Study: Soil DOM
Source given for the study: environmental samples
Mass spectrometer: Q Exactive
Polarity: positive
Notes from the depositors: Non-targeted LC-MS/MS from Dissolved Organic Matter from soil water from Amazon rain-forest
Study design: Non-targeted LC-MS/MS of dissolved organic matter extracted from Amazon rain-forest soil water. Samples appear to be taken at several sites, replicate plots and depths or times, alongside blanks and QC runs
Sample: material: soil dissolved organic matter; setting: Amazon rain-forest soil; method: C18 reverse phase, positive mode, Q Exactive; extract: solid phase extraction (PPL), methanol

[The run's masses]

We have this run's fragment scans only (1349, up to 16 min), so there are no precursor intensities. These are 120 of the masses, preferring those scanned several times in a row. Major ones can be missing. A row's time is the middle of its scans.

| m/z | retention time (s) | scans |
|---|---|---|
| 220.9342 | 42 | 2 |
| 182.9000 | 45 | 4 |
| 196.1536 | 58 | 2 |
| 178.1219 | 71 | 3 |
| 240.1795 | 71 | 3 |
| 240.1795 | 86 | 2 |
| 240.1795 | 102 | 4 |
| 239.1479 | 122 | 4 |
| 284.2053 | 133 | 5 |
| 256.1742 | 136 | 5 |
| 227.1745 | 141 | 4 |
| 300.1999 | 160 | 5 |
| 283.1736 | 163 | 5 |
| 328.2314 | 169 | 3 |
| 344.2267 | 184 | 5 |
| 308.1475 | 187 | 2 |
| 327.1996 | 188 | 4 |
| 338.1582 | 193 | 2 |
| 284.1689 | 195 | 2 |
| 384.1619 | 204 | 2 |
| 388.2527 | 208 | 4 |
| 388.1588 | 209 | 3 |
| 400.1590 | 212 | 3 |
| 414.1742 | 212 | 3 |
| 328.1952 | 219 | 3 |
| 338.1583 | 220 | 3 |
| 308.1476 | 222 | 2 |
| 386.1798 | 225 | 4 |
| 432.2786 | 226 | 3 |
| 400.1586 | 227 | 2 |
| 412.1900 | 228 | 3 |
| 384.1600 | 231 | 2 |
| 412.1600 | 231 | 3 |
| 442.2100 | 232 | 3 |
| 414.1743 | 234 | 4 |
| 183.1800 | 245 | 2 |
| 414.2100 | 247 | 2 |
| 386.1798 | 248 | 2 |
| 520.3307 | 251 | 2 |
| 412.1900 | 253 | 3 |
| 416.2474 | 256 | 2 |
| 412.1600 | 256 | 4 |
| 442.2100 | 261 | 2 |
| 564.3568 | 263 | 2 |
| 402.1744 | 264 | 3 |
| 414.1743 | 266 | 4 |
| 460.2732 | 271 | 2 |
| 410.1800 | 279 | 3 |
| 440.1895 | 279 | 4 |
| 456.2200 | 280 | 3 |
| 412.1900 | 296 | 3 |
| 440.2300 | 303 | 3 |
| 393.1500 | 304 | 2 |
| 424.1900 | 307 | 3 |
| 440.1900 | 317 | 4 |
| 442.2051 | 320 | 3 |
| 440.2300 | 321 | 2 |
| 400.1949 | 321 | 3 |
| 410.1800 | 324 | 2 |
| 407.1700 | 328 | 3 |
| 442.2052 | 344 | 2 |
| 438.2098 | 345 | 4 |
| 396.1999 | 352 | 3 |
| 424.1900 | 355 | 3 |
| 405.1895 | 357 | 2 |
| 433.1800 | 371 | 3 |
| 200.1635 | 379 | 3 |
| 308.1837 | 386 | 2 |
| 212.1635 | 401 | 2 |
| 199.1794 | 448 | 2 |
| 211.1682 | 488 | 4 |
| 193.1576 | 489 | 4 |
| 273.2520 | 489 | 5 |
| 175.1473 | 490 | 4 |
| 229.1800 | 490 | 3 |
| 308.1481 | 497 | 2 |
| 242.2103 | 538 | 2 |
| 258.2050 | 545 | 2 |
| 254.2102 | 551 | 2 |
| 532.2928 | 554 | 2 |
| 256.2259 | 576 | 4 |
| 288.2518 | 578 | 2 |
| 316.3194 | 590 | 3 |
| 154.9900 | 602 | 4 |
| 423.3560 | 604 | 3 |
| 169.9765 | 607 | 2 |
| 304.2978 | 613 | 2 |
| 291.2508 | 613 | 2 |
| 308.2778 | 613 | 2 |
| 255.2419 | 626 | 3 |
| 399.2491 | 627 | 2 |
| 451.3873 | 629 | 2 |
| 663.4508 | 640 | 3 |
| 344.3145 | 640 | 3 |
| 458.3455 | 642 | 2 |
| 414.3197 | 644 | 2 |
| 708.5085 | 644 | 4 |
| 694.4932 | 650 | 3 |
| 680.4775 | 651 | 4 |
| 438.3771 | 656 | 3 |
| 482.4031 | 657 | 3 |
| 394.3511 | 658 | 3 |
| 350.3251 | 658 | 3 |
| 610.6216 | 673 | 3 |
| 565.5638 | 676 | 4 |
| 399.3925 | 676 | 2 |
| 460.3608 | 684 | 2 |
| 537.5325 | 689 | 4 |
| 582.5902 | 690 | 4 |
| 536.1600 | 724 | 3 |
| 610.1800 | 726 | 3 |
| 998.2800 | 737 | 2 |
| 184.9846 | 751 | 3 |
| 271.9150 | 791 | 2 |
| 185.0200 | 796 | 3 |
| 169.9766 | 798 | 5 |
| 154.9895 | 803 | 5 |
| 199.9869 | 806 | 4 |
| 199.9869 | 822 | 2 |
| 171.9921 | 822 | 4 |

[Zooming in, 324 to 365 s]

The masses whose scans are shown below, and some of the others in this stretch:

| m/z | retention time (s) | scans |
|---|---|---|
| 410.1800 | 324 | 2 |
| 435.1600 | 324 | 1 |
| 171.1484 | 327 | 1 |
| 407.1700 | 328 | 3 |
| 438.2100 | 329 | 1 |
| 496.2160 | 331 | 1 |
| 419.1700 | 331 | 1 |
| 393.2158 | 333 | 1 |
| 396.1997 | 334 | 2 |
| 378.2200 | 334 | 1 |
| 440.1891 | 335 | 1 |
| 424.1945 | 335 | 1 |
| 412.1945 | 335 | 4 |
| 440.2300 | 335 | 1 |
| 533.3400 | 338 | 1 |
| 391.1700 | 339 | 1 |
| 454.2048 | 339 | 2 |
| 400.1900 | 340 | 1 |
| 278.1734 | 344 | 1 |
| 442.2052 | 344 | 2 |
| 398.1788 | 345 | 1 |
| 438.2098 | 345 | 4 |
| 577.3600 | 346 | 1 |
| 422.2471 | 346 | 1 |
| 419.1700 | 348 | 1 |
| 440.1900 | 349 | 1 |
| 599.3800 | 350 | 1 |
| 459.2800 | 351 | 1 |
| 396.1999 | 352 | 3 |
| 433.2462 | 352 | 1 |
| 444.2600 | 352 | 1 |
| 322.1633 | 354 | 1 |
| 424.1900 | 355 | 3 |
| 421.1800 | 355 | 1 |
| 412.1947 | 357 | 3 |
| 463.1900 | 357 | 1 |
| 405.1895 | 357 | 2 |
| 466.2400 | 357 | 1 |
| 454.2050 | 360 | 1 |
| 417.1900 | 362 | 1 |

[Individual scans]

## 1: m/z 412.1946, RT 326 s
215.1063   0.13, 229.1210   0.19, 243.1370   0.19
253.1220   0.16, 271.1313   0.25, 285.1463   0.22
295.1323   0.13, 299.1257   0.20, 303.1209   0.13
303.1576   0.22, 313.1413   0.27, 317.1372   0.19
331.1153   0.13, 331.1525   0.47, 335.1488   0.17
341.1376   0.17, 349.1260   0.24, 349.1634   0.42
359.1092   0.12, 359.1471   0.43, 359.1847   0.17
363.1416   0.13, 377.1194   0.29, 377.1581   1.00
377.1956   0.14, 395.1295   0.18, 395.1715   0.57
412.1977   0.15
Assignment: Likely formula C20H26O8 ([M+NH4]+, ion C20H30NO8+).
Peak assignments: 215.1063 C14H15O2+; 229.1210 C15H17O2+; 243.1370 C16H19O2+; 253.1220 C17H17O2+; 271.1313 C17H19O3+; 285.1463 C18H21O3+; 295.1323 C19H19O3+; 299.1257 C18H19O4+; 303.1209 C17H19O5+; 303.1576 C18H23O4+; 313.1413 C19H21O4+; 317.1372 C18H21O5+; 331.1153 C18H19O6+; 331.1525 C19H23O5+; 335.1488 C18H23O6+ (C2H7NO2 lost); 341.1376 C20H21O5+; 349.1260 C18H21O7+; 349.1634 C19H25O6+ (CH5NO2 lost); 359.1471 C20H23O6+ (2 H2O + NH3 lost); 363.1416 C19H23O7+; 377.1581 C20H25O7+ (H2O + NH3 lost); 412.1977 C20H30NO8+ precursor

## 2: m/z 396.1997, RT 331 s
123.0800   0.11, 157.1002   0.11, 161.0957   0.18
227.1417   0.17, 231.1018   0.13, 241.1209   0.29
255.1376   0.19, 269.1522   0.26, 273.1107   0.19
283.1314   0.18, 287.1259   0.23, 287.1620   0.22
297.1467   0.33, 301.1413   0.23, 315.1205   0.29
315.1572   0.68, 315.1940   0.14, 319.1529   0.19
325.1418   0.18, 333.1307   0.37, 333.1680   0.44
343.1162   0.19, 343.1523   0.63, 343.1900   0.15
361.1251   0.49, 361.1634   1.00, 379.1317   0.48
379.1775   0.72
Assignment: Likely formula C20H26O7 ([M+NH4]+, ion C20H30NO7+).
Peak assignments: 123.0800 C8H11O+; 157.1002 C12H13+; 161.0957 C11H13O+; 227.1417 C16H19O+; 255.1376 C17H19O2+; 269.1522 C18H21O2+; 283.1314 C18H19O3+; 287.1259 C17H19O4+; 287.1620 C18H23O3+; 297.1467 C19H21O3+; 301.1413 C18H21O4+; 315.1205 C18H19O5+; 315.1572 C19H23O4+; 319.1529 C18H23O5+ (C2H7NO2 lost); 325.1418 C20H21O4+; 333.1307 C18H21O6+; 333.1680 C19H25O5+ (CH5NO2 lost); 343.1523 C20H23O5+ (2 H2O + NH3 lost); 361.1634 C20H25O6+ (H2O + NH3 lost)

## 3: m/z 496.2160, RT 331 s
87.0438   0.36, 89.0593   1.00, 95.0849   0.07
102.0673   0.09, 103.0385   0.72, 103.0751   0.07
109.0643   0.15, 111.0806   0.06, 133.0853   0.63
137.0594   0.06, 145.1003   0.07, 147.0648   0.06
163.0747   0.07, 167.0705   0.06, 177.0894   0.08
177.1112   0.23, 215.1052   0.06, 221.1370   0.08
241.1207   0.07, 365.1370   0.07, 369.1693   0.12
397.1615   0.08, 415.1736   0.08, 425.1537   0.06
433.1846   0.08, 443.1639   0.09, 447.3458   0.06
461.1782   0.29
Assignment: Likely formula C24H30O10 ([M+NH4]+, ion C24H34NO10+).
Peak assignments: 87.0438 C4H7O2+; 89.0593 C4H9O2+; 95.0849 C7H11+; 103.0385 C4H7O3+; 103.0751 C5H11O2+; 109.0643 C7H9O+; 111.0806 C7H11O+; 133.0853 C6H13O3+; 137.0594 C8H9O2+; 145.1003 C11H13+; 147.0648 C6H11O4+; 163.0747 C10H11O2+; 167.0705 C9H11O3+; 177.0894 C11H13O2+; 177.1112 C8H17O4+; 215.1052 C14H15O2+; 221.1370 C10H21O5+; 241.1207 C16H17O2+; 365.1370 C22H21O5+; 369.1693 C22H25O5+; 397.1615 C23H25O6+; 415.1736 C23H27O7+; 433.1846 C23H29O8+ (CH5NO2 lost); 461.1782 C24H29O9+ (H2O + NH3 lost)

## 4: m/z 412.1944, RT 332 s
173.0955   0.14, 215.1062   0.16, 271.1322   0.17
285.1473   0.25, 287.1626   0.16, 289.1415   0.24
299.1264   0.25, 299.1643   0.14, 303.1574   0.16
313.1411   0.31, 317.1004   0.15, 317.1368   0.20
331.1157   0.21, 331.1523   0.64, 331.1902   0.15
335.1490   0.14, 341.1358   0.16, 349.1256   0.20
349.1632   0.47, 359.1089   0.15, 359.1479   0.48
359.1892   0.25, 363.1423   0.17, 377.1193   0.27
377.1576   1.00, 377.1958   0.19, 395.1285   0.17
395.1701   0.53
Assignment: Likely formula C20H26O8 ([M+NH4]+, ion C20H30NO8+).
Peak assignments: 173.0955 C12H13O+; 215.1062 C14H15O2+; 271.1322 C17H19O3+; 285.1473 C18H21O3+; 287.1626 C18H23O3+; 289.1415 C17H21O4+; 299.1264 C18H19O4+; 299.1643 C19H23O3+; 303.1574 C18H23O4+; 313.1411 C19H21O4+; 317.1004 C17H17O6+; 317.1368 C18H21O5+; 331.1157 C18H19O6+; 331.1523 C19H23O5+; 335.1490 C18H23O6+ (C2H7NO2 lost); 341.1358 C20H21O5+; 349.1256 C18H21O7+; 349.1632 C19H25O6+ (CH5NO2 lost); 359.1479 C20H23O6+ (2 H2O + NH3 lost); 363.1423 C19H23O7+; 377.1576 C20H25O7+ (H2O + NH3 lost); 395.1701 C20H27O8+ (NH3 lost)

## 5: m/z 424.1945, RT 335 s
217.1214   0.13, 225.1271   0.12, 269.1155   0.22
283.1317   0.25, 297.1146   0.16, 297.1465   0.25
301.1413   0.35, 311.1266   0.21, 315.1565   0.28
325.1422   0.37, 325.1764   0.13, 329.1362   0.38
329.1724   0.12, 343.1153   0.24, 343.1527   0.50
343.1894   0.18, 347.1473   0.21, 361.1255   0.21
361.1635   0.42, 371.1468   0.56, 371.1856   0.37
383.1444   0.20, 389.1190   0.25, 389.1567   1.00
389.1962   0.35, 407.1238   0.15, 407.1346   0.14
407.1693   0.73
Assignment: Likely formula C21H26O8 ([M+NH4]+, ion C21H30NO8+).
Peak assignments: 217.1214 C14H17O2+; 225.1271 C16H17O+; 283.1317 C18H19O3+; 297.1465 C19H21O3+; 301.1413 C18H21O4+; 311.1266 C19H19O4+; 315.1565 C19H23O4+; 325.1422 C20H21O4+; 329.1362 C19H21O5+; 329.1724 C20H25O4+ (CH5NO4 lost); 343.1153 C19H19O6+; 343.1527 C20H23O5+; 347.1473 C19H23O6+ (C2H7NO2 lost); 361.1255 C19H21O7+; 361.1635 C20H25O6+ (CH5NO2 lost); 371.1468 C21H23O6+ (2 H2O + NH3 lost); 389.1567 C21H25O7+ (H2O + NH3 lost); 407.1693 C21H27O8+ (NH3 lost)

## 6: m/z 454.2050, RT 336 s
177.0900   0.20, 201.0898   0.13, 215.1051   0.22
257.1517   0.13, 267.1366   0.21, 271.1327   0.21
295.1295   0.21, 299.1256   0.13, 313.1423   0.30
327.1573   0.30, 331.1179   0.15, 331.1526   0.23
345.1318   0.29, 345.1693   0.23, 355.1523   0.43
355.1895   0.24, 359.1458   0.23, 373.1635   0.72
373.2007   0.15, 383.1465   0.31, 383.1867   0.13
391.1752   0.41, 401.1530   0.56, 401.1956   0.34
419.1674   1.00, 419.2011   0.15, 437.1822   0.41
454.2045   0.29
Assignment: Likely formula C22H28O9 ([M+NH4]+, ion C22H32NO9+).
Peak assignments: 177.0900 C11H13O2+; 201.0898 C13H13O2+; 215.1051 C14H15O2+; 257.1517 C17H21O2+; 271.1327 C17H19O3+; 313.1423 C19H21O4+; 327.1573 C20H23O4+; 331.1526 C19H23O5+; 345.1318 C19H21O6+; 345.1693 C20H25O5+; 355.1523 C21H23O5+; 359.1458 C20H23O6+; 373.1635 C21H25O6+; 383.1465 C22H23O6+; 391.1752 C21H27O7+ (CH5NO2 lost); 419.1674 C22H27O8+ (H2O + NH3 lost); 454.2045 C22H32NO9+ precursor

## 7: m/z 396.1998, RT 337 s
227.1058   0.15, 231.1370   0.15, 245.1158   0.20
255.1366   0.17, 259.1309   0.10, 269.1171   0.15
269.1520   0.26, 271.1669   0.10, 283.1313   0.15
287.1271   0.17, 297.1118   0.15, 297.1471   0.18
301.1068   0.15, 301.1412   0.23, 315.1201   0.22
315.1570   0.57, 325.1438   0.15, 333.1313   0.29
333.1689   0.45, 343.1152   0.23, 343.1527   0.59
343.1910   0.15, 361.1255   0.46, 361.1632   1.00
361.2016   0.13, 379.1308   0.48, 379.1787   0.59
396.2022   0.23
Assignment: Likely formula C20H26O7 ([M+NH4]+, ion C20H30NO7+).
Peak assignments: 231.1370 C15H19O2+; 245.1158 C15H17O3+; 255.1366 C17H19O2+; 259.1309 C16H19O3+; 269.1171 C17H17O3+; 269.1520 C18H21O2+; 271.1669 C18H23O2+; 283.1313 C18H19O3+; 287.1271 C17H19O4+; 297.1118 C18H17O4+; 297.1471 C19H21O3+; 301.1068 C17H17O5+; 301.1412 C18H21O4+; 315.1201 C18H19O5+; 315.1570 C19H23O4+; 333.1313 C18H21O6+; 333.1689 C19H25O5+ (CH5NO2 lost); 343.1527 C20H23O5+ (2 H2O + NH3 lost); 361.1632 C20H25O6+ (H2O + NH3 lost); 396.2022 C20H30NO7+ precursor

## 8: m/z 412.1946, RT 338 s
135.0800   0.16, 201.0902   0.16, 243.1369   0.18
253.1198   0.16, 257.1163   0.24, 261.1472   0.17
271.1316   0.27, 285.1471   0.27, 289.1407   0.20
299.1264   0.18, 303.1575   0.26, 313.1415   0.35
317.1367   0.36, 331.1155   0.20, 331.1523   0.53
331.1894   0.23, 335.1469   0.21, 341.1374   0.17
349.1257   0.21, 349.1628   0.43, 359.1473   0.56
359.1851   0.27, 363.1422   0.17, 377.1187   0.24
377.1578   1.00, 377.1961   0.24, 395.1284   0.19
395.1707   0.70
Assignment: Likely formula C20H26O8 ([M+NH4]+, ion C20H30NO8+).
Peak assignments: 135.0800 C9H11O+; 201.0902 C13H13O2+; 243.1369 C16H19O2+; 261.1472 C16H21O3+; 271.1316 C17H19O3+; 285.1471 C18H21O3+; 299.1264 C18H19O4+; 303.1575 C18H23O4+; 313.1415 C19H21O4+; 317.1367 C18H21O5+; 331.1155 C18H19O6+; 331.1523 C19H23O5+; 335.1469 C18H23O6+ (C2H7NO2 lost); 341.1374 C20H21O5+; 349.1257 C18H21O7+; 349.1628 C19H25O6+ (CH5NO2 lost); 359.1473 C20H23O6+ (2 H2O + NH3 lost); 363.1422 C19H23O7+; 377.1578 C20H25O7+ (H2O + NH3 lost)

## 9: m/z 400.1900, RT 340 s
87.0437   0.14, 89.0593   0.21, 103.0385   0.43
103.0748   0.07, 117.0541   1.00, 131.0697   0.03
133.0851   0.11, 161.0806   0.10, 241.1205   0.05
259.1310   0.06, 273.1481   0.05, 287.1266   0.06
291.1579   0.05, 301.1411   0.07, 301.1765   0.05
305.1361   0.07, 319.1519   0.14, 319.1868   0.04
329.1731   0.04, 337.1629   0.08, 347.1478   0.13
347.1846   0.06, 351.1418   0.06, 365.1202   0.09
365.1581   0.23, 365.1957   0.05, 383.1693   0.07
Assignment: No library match. No confident formula. Low-mass fragments fit 117.0541 C5H9O3+, 103.0748 C5H11O2+, 103.0385 C4H7O3+, 89.0593 C4H9O2+, 87.0437 C4H7O2+. Possible markers: 89.0593 (polyethylene glycol unit).

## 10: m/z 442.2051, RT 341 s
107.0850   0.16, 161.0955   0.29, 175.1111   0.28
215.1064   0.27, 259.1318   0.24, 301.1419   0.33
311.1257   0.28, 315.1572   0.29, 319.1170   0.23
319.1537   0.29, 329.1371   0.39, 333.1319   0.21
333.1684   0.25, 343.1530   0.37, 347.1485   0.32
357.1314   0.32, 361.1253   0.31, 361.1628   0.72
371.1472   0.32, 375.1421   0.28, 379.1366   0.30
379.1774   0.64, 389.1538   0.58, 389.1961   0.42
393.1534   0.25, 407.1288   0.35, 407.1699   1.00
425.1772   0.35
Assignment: Likely formula C21H28O9 ([M+NH4]+, ion C21H32NO9+).
Peak assignments: 107.0850 C8H11+; 161.0955 C11H13O+; 175.1111 C12H15O+; 215.1064 C14H15O2+; 259.1318 C16H19O3+; 301.1419 C18H21O4+; 311.1257 C19H19O4+; 315.1572 C19H23O4+; 319.1537 C18H23O5+; 329.1371 C19H21O5+; 333.1319 C18H21O6+; 333.1684 C19H25O5+; 343.1530 C20H23O5+; 347.1485 C19H23O6+; 357.1314 C20H21O6+; 361.1253 C19H21O7+; 361.1628 C20H25O6+; 371.1472 C21H23O6+; 375.1421 C20H23O7+; 379.1366 C19H23O8+; 393.1534 C20H25O8+; 407.1699 C21H27O8+ (H2O + NH3 lost); 425.1772 C21H29O9+ (NH3 lost)

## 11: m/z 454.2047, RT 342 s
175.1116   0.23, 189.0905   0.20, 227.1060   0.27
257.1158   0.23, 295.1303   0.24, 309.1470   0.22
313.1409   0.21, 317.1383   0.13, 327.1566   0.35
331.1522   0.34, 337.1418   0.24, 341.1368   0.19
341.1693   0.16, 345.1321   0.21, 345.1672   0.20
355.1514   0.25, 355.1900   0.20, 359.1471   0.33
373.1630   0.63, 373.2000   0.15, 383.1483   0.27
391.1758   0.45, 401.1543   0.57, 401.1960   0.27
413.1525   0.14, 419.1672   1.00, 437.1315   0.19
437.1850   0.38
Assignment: Likely formula C22H28O9 ([M+NH4]+, ion C22H32NO9+).
Peak assignments: 175.1116 C12H15O+; 189.0905 C12H13O2+; 227.1060 C15H15O2+; 257.1158 C16H17O3+; 295.1303 C19H19O3+; 309.1470 C20H21O3+; 313.1409 C19H21O4+; 317.1383 C18H21O5+; 327.1566 C20H23O4+; 331.1522 C19H23O5+; 337.1418 C21H21O4+; 341.1368 C20H21O5+; 345.1321 C19H21O6+; 345.1672 C20H25O5+; 355.1514 C21H23O5+; 359.1471 C20H23O6+; 373.1630 C21H25O6+; 383.1483 C22H23O6+; 419.1672 C22H27O8+ (H2O + NH3 lost)

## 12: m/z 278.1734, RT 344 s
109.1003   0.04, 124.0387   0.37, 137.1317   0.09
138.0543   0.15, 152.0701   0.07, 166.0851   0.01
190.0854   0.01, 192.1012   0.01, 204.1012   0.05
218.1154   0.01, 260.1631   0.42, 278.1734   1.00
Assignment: Likely formula C16H23NO3 ([M+H]+, ion C16H24NO3+).
Peak assignments: 109.1003 C8H13+; 124.0387 C6H6NO2+; 137.1317 C10H17+; 138.0543 C7H8NO2+; 152.0701 C8H10NO2+; 204.1012 C12H14NO2+ (C4H10O lost); 260.1631 C16H22NO2+ (H2O lost); 278.1734 C16H24NO3+ precursor

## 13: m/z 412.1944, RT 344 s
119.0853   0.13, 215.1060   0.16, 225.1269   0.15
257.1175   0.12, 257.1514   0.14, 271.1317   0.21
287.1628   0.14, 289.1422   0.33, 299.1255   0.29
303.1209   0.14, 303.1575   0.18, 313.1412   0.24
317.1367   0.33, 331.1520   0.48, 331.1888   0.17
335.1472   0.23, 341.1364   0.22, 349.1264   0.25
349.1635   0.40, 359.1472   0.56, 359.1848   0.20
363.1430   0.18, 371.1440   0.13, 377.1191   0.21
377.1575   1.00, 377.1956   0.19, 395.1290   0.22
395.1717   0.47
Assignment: Likely formula C20H26O8 ([M+NH4]+, ion C20H30NO8+).
Peak assignments: 119.0853 C9H11+; 215.1060 C14H15O2+; 225.1269 C16H17O+; 257.1514 C17H21O2+; 271.1317 C17H19O3+; 287.1628 C18H23O3+; 289.1422 C17H21O4+; 299.1255 C18H19O4+; 303.1209 C17H19O5+; 303.1575 C18H23O4+; 313.1412 C19H21O4+; 317.1367 C18H21O5+; 331.1520 C19H23O5+; 335.1472 C18H23O6+ (C2H7NO2 lost); 341.1364 C20H21O5+; 349.1264 C18H21O7+; 349.1635 C19H25O6+ (CH5NO2 lost); 359.1472 C20H23O6+ (2 H2O + NH3 lost); 363.1430 C19H23O7+; 377.1575 C20H25O7+ (H2O + NH3 lost)

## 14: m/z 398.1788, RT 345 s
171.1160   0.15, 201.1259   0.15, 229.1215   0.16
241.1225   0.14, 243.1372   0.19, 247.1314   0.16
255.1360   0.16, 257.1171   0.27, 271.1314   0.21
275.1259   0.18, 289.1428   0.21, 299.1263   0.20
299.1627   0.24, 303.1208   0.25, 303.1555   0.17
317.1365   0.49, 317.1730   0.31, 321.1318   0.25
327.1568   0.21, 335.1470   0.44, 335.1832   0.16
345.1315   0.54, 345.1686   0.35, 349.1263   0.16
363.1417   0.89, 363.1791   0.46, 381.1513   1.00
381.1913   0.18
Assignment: Likely formula C19H24O8 ([M+NH4]+, ion C19H28NO8+).
Peak assignments: 171.1160 C13H15+; 201.1259 C14H17O+; 229.1215 C15H17O2+; 243.1372 C16H19O2+; 247.1314 C15H19O3+; 255.1360 C17H19O2+; 257.1171 C16H17O3+; 271.1314 C17H19O3+; 275.1259 C16H19O4+; 289.1428 C17H21O4+; 299.1263 C18H19O4+; 303.1208 C17H19O5+; 317.1365 C18H21O5+; 321.1318 C17H21O6+ (C2H7NO2 lost); 335.1470 C18H23O6+ (CH5NO2 lost); 345.1315 C19H21O6+ (2 H2O + NH3 lost); 349.1263 C18H21O7+; 363.1417 C19H23O7+ (H2O + NH3 lost); 381.1513 C19H25O8+ (NH3 lost)

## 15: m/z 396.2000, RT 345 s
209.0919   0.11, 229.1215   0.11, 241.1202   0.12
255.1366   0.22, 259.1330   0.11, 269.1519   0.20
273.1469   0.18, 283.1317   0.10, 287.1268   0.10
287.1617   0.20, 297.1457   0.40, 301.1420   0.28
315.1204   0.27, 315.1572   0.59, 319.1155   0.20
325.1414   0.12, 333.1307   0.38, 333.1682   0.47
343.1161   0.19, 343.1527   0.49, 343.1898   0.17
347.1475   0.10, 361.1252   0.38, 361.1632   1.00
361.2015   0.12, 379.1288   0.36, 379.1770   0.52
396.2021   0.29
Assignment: Likely formula C20H26O7 ([M+NH4]+, ion C20H30NO7+).
Peak assignments: 229.1215 C15H17O2+; 255.1366 C17H19O2+; 259.1330 C16H19O3+; 269.1519 C18H21O2+; 273.1469 C17H21O3+; 283.1317 C18H19O3+; 287.1268 C17H19O4+; 287.1617 C18H23O3+; 301.1420 C18H21O4+; 315.1204 C18H19O5+; 315.1572 C19H23O4+; 319.1155 C17H19O6+; 325.1414 C20H21O4+; 333.1307 C18H21O6+; 333.1682 C19H25O5+ (CH5NO2 lost); 343.1527 C20H23O5+ (2 H2O + NH3 lost); 347.1475 C19H23O6+; 361.1632 C20H25O6+ (H2O + NH3 lost); 396.2021 C20H30NO7+ precursor

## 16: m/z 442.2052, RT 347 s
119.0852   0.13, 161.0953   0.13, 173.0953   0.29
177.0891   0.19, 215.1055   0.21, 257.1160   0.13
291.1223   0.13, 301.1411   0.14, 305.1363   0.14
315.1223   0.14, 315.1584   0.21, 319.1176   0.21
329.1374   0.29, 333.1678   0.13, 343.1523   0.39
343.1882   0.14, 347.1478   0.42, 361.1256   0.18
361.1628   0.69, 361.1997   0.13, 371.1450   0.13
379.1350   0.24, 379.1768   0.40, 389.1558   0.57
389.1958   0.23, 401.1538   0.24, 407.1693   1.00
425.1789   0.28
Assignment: Likely formula C21H28O9 ([M+NH4]+, ion C21H32NO9+).
Peak assignments: 119.0852 C9H11+; 161.0953 C11H13O+; 173.0953 C12H13O+; 215.1055 C14H15O2+; 291.1223 C16H19O5+; 301.1411 C18H21O4+; 305.1363 C17H21O5+; 315.1223 C18H19O5+; 315.1584 C19H23O4+; 329.1374 C19H21O5+; 333.1678 C19H25O5+; 343.1523 C20H23O5+; 347.1478 C19H23O6+; 361.1256 C19H21O7+; 361.1628 C20H25O6+; 407.1693 C21H27O8+ (H2O + NH3 lost); 425.1789 C21H29O9+ (NH3 lost)

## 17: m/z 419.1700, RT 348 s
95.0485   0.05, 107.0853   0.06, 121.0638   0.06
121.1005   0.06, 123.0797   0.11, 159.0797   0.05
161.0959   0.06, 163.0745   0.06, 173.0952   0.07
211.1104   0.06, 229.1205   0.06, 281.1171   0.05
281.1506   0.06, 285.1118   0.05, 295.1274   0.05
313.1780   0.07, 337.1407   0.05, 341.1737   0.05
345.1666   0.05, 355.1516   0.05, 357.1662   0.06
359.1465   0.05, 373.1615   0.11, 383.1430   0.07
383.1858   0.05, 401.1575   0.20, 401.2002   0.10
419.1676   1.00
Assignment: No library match. No confident formula. Low-mass fragments fit 121.1005 C9H13+, 107.0853 C8H11+.

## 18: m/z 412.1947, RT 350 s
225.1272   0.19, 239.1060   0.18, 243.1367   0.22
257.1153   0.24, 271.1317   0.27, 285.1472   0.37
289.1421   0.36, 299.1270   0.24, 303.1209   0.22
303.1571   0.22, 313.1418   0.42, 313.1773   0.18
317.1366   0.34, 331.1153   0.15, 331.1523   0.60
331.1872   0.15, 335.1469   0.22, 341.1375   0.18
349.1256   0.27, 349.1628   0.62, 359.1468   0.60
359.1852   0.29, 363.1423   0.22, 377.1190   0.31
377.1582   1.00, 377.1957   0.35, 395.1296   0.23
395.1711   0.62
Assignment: Likely formula C20H26O8 ([M+NH4]+, ion C20H30NO8+).
Peak assignments: 225.1272 C16H17O+; 243.1367 C16H19O2+; 271.1317 C17H19O3+; 285.1472 C18H21O3+; 289.1421 C17H21O4+; 299.1270 C18H19O4+; 303.1209 C17H19O5+; 303.1571 C18H23O4+; 313.1418 C19H21O4+; 317.1366 C18H21O5+; 331.1153 C18H19O6+; 331.1523 C19H23O5+; 335.1469 C18H23O6+ (C2H7NO2 lost); 341.1375 C20H21O5+; 349.1256 C18H21O7+; 349.1628 C19H25O6+ (CH5NO2 lost); 359.1468 C20H23O6+ (2 H2O + NH3 lost); 363.1423 C19H23O7+; 377.1582 C20H25O7+ (H2O + NH3 lost)

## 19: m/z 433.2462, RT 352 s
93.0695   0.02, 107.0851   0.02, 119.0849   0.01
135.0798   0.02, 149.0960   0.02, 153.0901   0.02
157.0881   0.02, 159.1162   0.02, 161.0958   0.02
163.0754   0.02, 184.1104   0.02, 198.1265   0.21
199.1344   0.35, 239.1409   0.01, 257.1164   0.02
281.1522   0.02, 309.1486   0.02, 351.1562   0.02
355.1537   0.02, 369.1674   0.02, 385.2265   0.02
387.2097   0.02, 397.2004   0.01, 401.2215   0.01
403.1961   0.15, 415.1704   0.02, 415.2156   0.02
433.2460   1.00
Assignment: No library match. No confident formula. Low-mass fragments fit 159.1162 C12H15+, 135.0798 C9H11O+, 107.0851 C8H11+, 93.0695 C7H9+.

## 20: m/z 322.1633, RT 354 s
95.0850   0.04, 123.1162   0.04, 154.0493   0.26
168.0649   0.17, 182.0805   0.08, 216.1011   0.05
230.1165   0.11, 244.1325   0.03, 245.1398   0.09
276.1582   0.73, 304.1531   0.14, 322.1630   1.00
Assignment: Likely formula C17H23NO5 ([M+H]+, ion C17H24NO5+).
Peak assignments: 95.0850 C7H11+; 123.1162 C9H15+; 154.0493 C7H8NO3+; 168.0649 C8H10NO3+; 182.0805 C9H12NO3+; 216.1011 C13H14NO2+; 230.1165 C14H16NO2+ (C3H8O3 lost); 244.1325 C15H18NO2+ (C2H6O3 lost); 245.1398 C15H19NO2+•; 276.1582 C16H22NO3+ (CH2O2 lost); 304.1531 C17H22NO4+ (H2O lost); 322.1630 C17H24NO5+ precursor

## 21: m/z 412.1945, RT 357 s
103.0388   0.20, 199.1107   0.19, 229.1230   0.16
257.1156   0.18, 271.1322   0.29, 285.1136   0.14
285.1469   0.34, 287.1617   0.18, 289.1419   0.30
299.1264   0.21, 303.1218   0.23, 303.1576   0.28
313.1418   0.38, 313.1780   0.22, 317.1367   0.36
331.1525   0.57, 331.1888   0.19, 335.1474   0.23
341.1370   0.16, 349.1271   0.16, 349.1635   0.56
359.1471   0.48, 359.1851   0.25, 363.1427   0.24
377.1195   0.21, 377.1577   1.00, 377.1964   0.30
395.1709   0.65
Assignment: Likely formula C20H26O8 ([M+NH4]+, ion C20H30NO8+).
Peak assignments: 103.0388 C4H7O3+; 199.1107 C14H15O+; 271.1322 C17H19O3+; 285.1469 C18H21O3+; 287.1617 C18H23O3+; 289.1419 C17H21O4+; 299.1264 C18H19O4+; 303.1218 C17H19O5+; 303.1576 C18H23O4+; 313.1418 C19H21O4+; 317.1367 C18H21O5+; 331.1525 C19H23O5+; 335.1474 C18H23O6+ (C2H7NO2 lost); 341.1370 C20H21O5+; 349.1271 C18H21O7+; 349.1635 C19H25O6+ (CH5NO2 lost); 359.1471 C20H23O6+ (2 H2O + NH3 lost); 363.1427 C19H23O7+; 377.1577 C20H25O7+ (H2O + NH3 lost)

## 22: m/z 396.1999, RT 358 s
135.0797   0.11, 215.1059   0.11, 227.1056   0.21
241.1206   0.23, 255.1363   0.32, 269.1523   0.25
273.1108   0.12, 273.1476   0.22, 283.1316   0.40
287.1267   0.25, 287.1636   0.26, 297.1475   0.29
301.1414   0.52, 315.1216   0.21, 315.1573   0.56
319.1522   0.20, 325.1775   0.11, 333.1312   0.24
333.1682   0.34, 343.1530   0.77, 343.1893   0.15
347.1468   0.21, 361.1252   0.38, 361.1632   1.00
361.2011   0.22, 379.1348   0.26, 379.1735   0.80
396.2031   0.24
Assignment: Likely formula C20H26O7 ([M+NH4]+, ion C20H30NO7+).
Peak assignments: 135.0797 C9H11O+; 215.1059 C14H15O2+; 255.1363 C17H19O2+; 269.1523 C18H21O2+; 273.1476 C17H21O3+; 283.1316 C18H19O3+; 287.1267 C17H19O4+; 287.1636 C18H23O3+; 297.1475 C19H21O3+; 301.1414 C18H21O4+; 315.1216 C18H19O5+; 315.1573 C19H23O4+; 319.1522 C18H23O5+ (C2H7NO2 lost); 333.1312 C18H21O6+; 333.1682 C19H25O5+ (CH5NO2 lost); 343.1530 C20H23O5+ (2 H2O + NH3 lost); 347.1468 C19H23O6+; 361.1632 C20H25O6+ (H2O + NH3 lost); 379.1735 C20H27O7+ (NH3 lost); 396.2031 C20H30NO7+ precursor

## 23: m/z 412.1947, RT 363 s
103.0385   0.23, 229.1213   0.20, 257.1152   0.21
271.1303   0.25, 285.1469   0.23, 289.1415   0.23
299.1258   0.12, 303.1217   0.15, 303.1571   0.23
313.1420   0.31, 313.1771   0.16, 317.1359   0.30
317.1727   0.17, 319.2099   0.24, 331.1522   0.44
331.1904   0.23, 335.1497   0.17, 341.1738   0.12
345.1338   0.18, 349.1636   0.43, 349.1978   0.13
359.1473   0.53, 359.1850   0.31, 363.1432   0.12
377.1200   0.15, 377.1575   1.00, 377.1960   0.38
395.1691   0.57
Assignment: Likely formula C20H26O8 ([M+NH4]+, ion C20H30NO8+).
Peak assignments: 103.0385 C4H7O3+; 229.1213 C15H17O2+; 285.1469 C18H21O3+; 289.1415 C17H21O4+; 299.1258 C18H19O4+; 303.1217 C17H19O5+; 303.1571 C18H23O4+; 313.1420 C19H21O4+; 317.1359 C18H21O5+; 317.1727 C19H25O4+ (CH5NO4 lost); 331.1522 C19H23O5+; 349.1636 C19H25O6+ (CH5NO2 lost); 359.1473 C20H23O6+ (2 H2O + NH3 lost); 363.1432 C19H23O7+; 377.1575 C20H25O7+ (H2O + NH3 lost); 395.1691 C20H27O8+ (NH3 lost)

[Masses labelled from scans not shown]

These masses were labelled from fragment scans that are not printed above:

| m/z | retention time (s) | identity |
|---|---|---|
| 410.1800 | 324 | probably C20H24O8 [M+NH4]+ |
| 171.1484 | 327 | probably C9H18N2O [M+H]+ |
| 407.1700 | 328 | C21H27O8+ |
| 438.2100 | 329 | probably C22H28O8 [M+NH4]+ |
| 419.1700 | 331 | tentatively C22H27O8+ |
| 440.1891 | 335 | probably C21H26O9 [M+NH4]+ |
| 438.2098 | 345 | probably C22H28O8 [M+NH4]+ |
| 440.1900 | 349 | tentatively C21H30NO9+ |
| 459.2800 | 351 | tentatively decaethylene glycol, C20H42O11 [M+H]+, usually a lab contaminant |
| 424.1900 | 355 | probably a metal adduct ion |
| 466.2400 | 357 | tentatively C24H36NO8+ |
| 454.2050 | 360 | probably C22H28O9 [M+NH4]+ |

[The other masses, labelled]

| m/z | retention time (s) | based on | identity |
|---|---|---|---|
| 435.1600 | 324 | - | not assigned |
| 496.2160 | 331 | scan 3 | probably C24H30O10 [M+NH4]+ |
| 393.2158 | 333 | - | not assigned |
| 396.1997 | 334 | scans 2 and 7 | probably C20H26O7 [M+NH4]+ |
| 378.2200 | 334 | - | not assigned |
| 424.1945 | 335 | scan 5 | probably C21H26O8 [M+NH4]+ |
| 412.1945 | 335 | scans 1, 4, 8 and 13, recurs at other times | probably C20H26O8 [M+NH4]+ (perhaps background, or a peak's tail) |
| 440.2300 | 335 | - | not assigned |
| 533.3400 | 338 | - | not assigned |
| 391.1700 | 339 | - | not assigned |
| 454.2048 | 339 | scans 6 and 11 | probably C22H28O9 [M+NH4]+ |
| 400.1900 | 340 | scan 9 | not assigned |
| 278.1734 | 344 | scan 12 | probably C16H23NO3 [M+H]+ |
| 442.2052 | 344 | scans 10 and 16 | probably C21H28O9 [M+NH4]+ |
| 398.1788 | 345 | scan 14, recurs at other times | probably C19H24O8 [M+NH4]+ (perhaps background, or a peak's tail) |
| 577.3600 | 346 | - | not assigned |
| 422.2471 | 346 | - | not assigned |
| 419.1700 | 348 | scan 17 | not assigned |
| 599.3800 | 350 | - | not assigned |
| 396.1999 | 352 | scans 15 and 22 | probably C20H26O7 [M+NH4]+ |
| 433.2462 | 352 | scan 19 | not assigned |
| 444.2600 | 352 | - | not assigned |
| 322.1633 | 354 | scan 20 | probably C17H23NO5 [M+H]+ |
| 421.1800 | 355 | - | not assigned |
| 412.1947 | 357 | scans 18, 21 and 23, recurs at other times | probably C20H26O8 [M+NH4]+ (perhaps background, or a peak's tail) |
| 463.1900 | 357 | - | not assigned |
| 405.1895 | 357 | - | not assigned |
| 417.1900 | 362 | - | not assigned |